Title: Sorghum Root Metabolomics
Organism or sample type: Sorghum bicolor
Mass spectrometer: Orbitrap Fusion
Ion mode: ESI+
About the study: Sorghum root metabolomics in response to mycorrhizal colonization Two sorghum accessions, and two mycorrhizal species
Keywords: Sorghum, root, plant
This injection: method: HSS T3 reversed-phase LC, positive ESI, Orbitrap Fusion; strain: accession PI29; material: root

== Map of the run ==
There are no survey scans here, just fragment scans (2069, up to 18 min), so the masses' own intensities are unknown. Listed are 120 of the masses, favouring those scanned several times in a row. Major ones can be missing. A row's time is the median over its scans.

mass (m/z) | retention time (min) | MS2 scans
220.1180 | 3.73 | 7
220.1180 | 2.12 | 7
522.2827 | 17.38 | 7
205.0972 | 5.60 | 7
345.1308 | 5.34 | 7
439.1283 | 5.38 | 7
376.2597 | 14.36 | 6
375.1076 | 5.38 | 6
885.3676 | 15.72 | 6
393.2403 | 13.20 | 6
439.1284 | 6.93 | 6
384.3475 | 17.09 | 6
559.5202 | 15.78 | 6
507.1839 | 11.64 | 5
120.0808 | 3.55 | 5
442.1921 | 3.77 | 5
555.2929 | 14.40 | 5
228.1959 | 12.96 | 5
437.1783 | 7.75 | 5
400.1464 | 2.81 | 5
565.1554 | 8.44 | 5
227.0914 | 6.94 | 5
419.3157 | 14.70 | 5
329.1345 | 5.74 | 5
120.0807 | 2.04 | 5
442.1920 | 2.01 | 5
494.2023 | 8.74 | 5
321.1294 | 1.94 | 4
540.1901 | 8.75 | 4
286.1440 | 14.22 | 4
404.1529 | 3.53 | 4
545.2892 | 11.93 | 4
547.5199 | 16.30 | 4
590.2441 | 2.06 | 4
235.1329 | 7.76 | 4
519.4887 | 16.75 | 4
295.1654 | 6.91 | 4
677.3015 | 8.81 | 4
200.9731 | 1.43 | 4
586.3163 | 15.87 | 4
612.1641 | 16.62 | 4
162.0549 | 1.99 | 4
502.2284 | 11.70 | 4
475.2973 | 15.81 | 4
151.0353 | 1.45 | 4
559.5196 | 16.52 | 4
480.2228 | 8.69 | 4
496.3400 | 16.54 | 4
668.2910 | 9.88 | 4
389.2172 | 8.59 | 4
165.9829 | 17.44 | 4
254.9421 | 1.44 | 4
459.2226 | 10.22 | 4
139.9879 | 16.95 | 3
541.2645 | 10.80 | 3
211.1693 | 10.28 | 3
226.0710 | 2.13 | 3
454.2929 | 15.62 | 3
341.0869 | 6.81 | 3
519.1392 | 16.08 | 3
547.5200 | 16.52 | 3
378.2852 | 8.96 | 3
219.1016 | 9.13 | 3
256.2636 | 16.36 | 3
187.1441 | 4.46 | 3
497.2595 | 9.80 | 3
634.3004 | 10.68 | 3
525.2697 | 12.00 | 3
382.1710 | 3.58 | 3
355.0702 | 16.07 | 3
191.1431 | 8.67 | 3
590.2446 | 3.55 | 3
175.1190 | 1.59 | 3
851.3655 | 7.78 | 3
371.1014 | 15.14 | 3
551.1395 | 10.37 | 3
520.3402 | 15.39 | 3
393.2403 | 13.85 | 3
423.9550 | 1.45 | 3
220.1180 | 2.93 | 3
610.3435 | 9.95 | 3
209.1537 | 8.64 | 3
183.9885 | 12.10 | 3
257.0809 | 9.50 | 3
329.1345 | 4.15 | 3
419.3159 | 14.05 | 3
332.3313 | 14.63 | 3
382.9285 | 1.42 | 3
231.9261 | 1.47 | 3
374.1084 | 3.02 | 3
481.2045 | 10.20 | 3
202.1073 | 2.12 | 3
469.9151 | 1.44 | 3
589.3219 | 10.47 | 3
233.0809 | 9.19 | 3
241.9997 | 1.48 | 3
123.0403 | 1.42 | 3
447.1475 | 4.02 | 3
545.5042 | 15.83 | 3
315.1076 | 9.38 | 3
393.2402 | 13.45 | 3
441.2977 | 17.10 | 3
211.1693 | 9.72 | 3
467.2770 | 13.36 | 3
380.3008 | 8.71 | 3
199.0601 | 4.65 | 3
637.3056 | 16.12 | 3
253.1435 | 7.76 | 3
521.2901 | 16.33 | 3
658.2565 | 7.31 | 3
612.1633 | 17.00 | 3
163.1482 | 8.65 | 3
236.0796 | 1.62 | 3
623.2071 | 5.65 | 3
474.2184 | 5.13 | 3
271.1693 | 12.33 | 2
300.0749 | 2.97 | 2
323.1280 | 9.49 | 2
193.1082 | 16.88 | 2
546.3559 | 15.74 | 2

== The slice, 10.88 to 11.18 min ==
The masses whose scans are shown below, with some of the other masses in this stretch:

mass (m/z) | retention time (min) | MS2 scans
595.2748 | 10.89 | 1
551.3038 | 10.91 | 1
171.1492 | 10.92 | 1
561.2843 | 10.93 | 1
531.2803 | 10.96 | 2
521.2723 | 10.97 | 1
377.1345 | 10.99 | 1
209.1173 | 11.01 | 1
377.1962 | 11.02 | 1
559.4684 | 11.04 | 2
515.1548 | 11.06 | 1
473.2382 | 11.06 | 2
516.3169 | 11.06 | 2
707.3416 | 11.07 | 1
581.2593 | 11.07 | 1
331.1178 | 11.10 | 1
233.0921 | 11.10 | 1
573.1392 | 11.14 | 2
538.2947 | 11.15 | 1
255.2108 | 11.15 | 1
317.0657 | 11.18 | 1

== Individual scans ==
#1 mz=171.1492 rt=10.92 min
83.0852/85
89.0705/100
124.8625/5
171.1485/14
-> C9H19N2O+; most likely C9H18N2O as [M+H]+. No structure assigned.
Fragment ions:
  171.1485 precursor
  89.0705 C3H9N2O+ (C6H10 lost)
  83.0852 C6H11+ (C3H8N2O lost)

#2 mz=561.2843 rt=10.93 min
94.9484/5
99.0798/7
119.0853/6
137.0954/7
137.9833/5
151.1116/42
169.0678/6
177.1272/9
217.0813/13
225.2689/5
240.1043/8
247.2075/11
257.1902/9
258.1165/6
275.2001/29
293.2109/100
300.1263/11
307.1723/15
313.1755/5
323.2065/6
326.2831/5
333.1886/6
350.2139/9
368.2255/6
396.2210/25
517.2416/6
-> Low-mass fragments fit 151.1116 C10H15O+, 137.0954 C9H13O+, 119.0853 C9H11+, 99.0798 C6H11O+.

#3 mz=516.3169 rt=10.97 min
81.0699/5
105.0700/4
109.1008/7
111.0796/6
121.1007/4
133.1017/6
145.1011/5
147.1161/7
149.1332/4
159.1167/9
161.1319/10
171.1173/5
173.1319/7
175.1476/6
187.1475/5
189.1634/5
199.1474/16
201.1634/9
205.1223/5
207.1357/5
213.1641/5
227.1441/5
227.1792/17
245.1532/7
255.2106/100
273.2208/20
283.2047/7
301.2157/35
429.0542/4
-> C26H46NO9+; most likely C26H42O9 as [M+NH4]+. No structure assigned.
Fragment ions:
  283.2047 C20H27O+
  273.2208 C19H29O+
  255.2106 C19H27+
  245.1532 C16H21O2+
  227.1792 C17H23+
  213.1641 C16H21+
  205.1223 C13H17O2+
  201.1634 C15H21+
  199.1474 C15H19+
  189.1634 C14H21+
  187.1475 C14H19+
  175.1476 C13H19+
  173.1319 C13H17+
  171.1173 C13H15+
  161.1319 C12H17+
  159.1167 C12H15+
  147.1161 C11H15+
  145.1011 C11H13+
  133.1017 C10H13+
  121.1007 C9H13+
  111.0796 C7H11O+
  109.1008 C8H13+
  105.0700 C8H9+
  81.0699 C6H9+

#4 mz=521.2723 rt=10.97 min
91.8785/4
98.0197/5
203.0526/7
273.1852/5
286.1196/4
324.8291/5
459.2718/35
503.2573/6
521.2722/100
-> The ion is C26H42NaO9+. A better scan would help confirm this.
Fragment ions:
  521.2722 precursor
  459.2718 C25H40NaO6+ (CH2O3 lost)
  286.1196 C17H18O4+•
  203.0526 C6H12NaO6+

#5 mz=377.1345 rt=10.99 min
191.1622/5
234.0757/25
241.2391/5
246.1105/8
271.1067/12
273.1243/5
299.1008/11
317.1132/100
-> Ion formula probably C18H21N2O7+.
Fragment ions:
  317.1132 C16H17N2O5+ (C2H4O2 lost)
  299.1008 C16H15N2O4+ (C2H6O3 lost)
  271.1067 C15H15N2O3+
  234.0757 C12H12NO4+

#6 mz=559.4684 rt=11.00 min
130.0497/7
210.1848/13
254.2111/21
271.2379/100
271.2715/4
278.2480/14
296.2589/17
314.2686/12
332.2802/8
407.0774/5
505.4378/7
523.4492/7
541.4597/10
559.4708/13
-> Formula candidates: C31H63N2O6+, score 0.80. Top candidate: [M+H]+ of C31H62N2O6. Assuming C31H63N2O6+: fragment formulas: 314.2686 C18H36NO3+, 278.2480 C18H32NO+, 271.2379 C15H31N2O2+, 254.2111 C15H28NO2+, 210.1848 C13H24NO+, 130.0497 C5H8NO3+.

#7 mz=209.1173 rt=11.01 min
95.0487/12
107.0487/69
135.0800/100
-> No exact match. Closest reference: Methyl jasmonate, CCC=CCC1C(=O)CCC1CC(=O)OC ([M+H-H2O]+ 207.1380), shifted by +1.9793 (+O -CH2). (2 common, 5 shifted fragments) That gives C12H17O3+. The formula is firmer than the structure.
Fragment ions:
  135.0800 C9H11O+ (C3H6O2 lost)
  107.0487 C7H7O+
  95.0487 C6H7O+

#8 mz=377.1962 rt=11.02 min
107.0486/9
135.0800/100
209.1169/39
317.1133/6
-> Likely Bisphenol A bis(2,3-dihydroxypropyl) ether, CC(C)(c1ccc(OCC(O)CO)cc1)c1ccc(OCC(O)CO)cc1 (C21H28O6, [M+H]+). Class: Benzene and substituted derivatives.
Structure candidates for C21H28O6 [M+H]+, most likely first:
  Bisphenol A bis(2,3-dihydroxypropyl) ether, CC(C)(c1ccc(OCC(O)CO)cc1)c1ccc(OCC(O)CO)cc1, p=0.85
  something else, p=0.15
Fragment ions:
  209.1169 C12H17O3+ from *C(C)(C)c1ccc(OCC(O)CO)cc1
  135.0800 C9H11O+
  107.0486 C7H7O+

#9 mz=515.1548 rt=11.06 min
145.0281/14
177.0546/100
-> Ion formula probably C26H27O11+.
Fragment ions:
  177.0546 C10H9O3+
  145.0281 C9H5O2+

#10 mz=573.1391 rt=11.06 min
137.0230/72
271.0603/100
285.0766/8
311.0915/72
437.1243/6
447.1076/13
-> Ion formula probably C31H25O11+.
Fragment ions:
  271.0603 C15H11O5+
  137.0230 C7H5O3+

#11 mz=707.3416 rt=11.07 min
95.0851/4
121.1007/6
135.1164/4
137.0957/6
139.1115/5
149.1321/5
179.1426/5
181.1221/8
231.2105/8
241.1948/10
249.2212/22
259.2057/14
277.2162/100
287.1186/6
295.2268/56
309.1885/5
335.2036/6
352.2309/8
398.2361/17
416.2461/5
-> Low-mass fragments fit 149.1321 C11H17+, 137.0957 C9H13O+, 121.1007 C9H13+.

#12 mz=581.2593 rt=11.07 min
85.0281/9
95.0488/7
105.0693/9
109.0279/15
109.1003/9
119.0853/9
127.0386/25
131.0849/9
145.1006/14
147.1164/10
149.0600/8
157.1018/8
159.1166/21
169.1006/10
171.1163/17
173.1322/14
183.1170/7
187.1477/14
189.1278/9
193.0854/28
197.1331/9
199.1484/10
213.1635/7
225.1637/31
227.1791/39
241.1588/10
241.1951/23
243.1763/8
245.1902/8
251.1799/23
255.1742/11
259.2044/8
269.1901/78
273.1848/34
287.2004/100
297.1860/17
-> C29H41O12+; most likely C29H40O12 as [M+H]+. No structure assigned.
Fragment ions:
  287.2004 C19H27O2+
  273.1848 C18H25O2+
  269.1901 C19H25O+
  259.2044 C18H27O+
  255.1742 C18H23O+
  245.1902 C17H25O+
  241.1951 C18H25+
  241.1588 C17H21O+
  227.1791 C17H23+
  225.1637 C17H21+
  213.1635 C16H21+
  199.1484 C15H19+
  193.0854 C11H13O3+
  189.1278 C13H17O+
  187.1477 C14H19+
  183.1170 C14H15+
  173.1322 C13H17+
  171.1163 C13H15+
  169.1006 C13H13+
  159.1166 C12H15+
  149.0600 C9H9O2+
  147.1164 C11H15+
  145.1006 C11H13+
  131.0849 C10H11+
  127.0386 C6H7O3+
  119.0853 C9H11+
  109.1003 C8H13+
  109.0279 C6H5O2+
  105.0693 C8H9+
  95.0488 C6H7O+
  85.0281 C4H5O2+

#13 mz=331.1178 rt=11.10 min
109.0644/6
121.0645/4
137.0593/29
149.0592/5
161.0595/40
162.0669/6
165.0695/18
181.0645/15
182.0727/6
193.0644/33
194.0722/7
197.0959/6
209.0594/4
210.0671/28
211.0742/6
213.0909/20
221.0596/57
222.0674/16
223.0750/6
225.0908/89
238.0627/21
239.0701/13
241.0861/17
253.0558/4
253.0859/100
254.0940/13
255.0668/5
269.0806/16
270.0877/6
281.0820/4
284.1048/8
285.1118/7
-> C18H19O6+; most likely C18H18O6 as [M+H]+. No structure assigned.
Structure candidates for C18H18O6 [M+H]+, most likely first:
  Ficusal, COc1cc(C2Oc3c(OC)cc(C=O)cc3C2CO)ccc1O, p=0.34
  COc1cc(O)cc(C2Oc3c(OC)cc(C=O)cc3C2CO)c1, p=0.05
  3,4-bis(4-hydroxy-3-methoxyphenyl)oxolan-2-one, COc1cc(C2COC(=O)C2c2ccc(O)c(OC)c2)ccc1O, p=0.05
  something else, p=0.56
Fragment ions:
  285.1118 C17H17O4+ (CH2O2 lost)
  269.0806 C16H13O4+ (C2H6O2 lost)
  253.0859 C16H13O3+ (C2H6O3 lost)
  241.0861 C15H13O3+ (C3H6O3 lost)
  239.0701 C15H11O3+ (C3H8O3 lost)
  238.0627 C15H10O3+•
  225.0908 C15H13O2+
  223.0750 C15H11O2+
  222.0674 C15H10O2+•
  221.0596 C15H9O2+
  213.0909 C14H13O2+
  211.0742 C14H11O2+
  210.0671 C14H10O2+•
  209.0594 C14H9O2+
  197.0959 C14H13O+
  193.0644 C14H9O+
  181.0645 C13H9O+
  165.0695 C13H9+
  161.0595 C10H9O2+
  149.0592 C9H9O2+
  137.0593 C8H9O2+
  121.0645 C8H9O+
  109.0644 C7H9O+

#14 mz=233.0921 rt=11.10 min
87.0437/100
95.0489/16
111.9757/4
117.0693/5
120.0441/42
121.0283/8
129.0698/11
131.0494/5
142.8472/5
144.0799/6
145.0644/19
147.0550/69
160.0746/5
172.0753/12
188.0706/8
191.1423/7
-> C12H13N2O3+; most likely C12H12N2O3 as [M+H]+. No structure assigned.
Structure candidates for C12H12N2O3 [M+H]+, most likely first:
  Oxabetrinil, N#CC(=NOCC1OCCO1)c1ccccc1, p=0.27
  something else, p=0.73
Fragment ions:
  188.0706 C11H10NO2+ (CH3NO lost)
  172.0753 C11H10NO+ (CH3NO2 lost)
  160.0746 C10H10NO+ (C2H3NO2 lost)
  147.0550 C8H7N2O+ (C4H6O2 lost)
  145.0644 C10H9O+ (C2H4N2O2 lost)
  144.0799 C10H10N+ (C2H3NO3 lost)
  131.0494 C9H7O+
  129.0698 C10H9+
  121.0283 C7H5O2+
  120.0441 C7H6NO+
  117.0693 C9H9+
  95.0489 C6H7O+
  87.0437 C4H7O2+

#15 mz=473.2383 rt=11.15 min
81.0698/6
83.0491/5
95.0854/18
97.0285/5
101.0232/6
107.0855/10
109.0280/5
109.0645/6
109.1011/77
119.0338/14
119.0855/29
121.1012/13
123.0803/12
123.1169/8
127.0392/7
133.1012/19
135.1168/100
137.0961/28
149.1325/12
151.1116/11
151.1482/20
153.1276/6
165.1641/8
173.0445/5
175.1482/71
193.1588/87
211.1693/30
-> The ion is C23H37O10+.
Fragment ions:
  211.1693 C13H23O2+
  193.1588 C13H21O+
  175.1482 C13H19+
  173.0445 C7H9O5+
  165.1641 C12H21+
  153.1276 C10H17O+
  151.1482 C11H19+
  151.1116 C10H15O+
  149.1325 C11H17+
  137.0961 C9H13O+
  135.1168 C10H15+
  133.1012 C10H13+
  127.0392 C6H7O3+
  123.1169 C9H15+
  123.0803 C8H11O+
  121.1012 C9H13+
  119.0855 C9H11+
  119.0338 C4H7O4+
  109.1011 C8H13+
  109.0645 C7H9O+
  109.0280 C6H5O2+
  107.0855 C8H11+
  101.0232 C4H5O3+
  97.0285 C5H5O2+
  95.0854 C7H11+
  83.0491 C5H7O+
  81.0698 C6H9+

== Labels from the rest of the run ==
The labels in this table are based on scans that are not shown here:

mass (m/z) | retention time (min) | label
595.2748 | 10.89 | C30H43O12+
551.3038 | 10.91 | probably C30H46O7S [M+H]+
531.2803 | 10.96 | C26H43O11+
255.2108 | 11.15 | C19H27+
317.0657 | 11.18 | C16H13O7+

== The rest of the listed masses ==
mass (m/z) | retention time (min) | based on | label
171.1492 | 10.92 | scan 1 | probably C9H18N2O [M+H]+
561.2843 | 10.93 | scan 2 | no label
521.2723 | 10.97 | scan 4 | probably C26H42NaO9+
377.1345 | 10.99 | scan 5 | tentatively C18H21N2O7+
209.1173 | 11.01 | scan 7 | C12H17O3+
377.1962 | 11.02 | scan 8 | likely Bisphenol A bis(2,3-dihydroxypropyl) ether, C21H28O6 [M+H]+, usually a lab contaminant
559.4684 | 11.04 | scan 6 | no label
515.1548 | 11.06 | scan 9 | tentatively C26H27O11+
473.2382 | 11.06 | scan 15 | C23H37O10+
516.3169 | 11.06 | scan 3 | probably C26H42O9 [M+NH4]+
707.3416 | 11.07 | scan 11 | no label
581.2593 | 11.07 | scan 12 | probably C29H40O12 [M+H]+
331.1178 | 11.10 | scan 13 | probably C18H18O6 [M+H]+
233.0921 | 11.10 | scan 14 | probably C12H12N2O3 [M+H]+
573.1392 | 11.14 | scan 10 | tentatively C31H25O11+
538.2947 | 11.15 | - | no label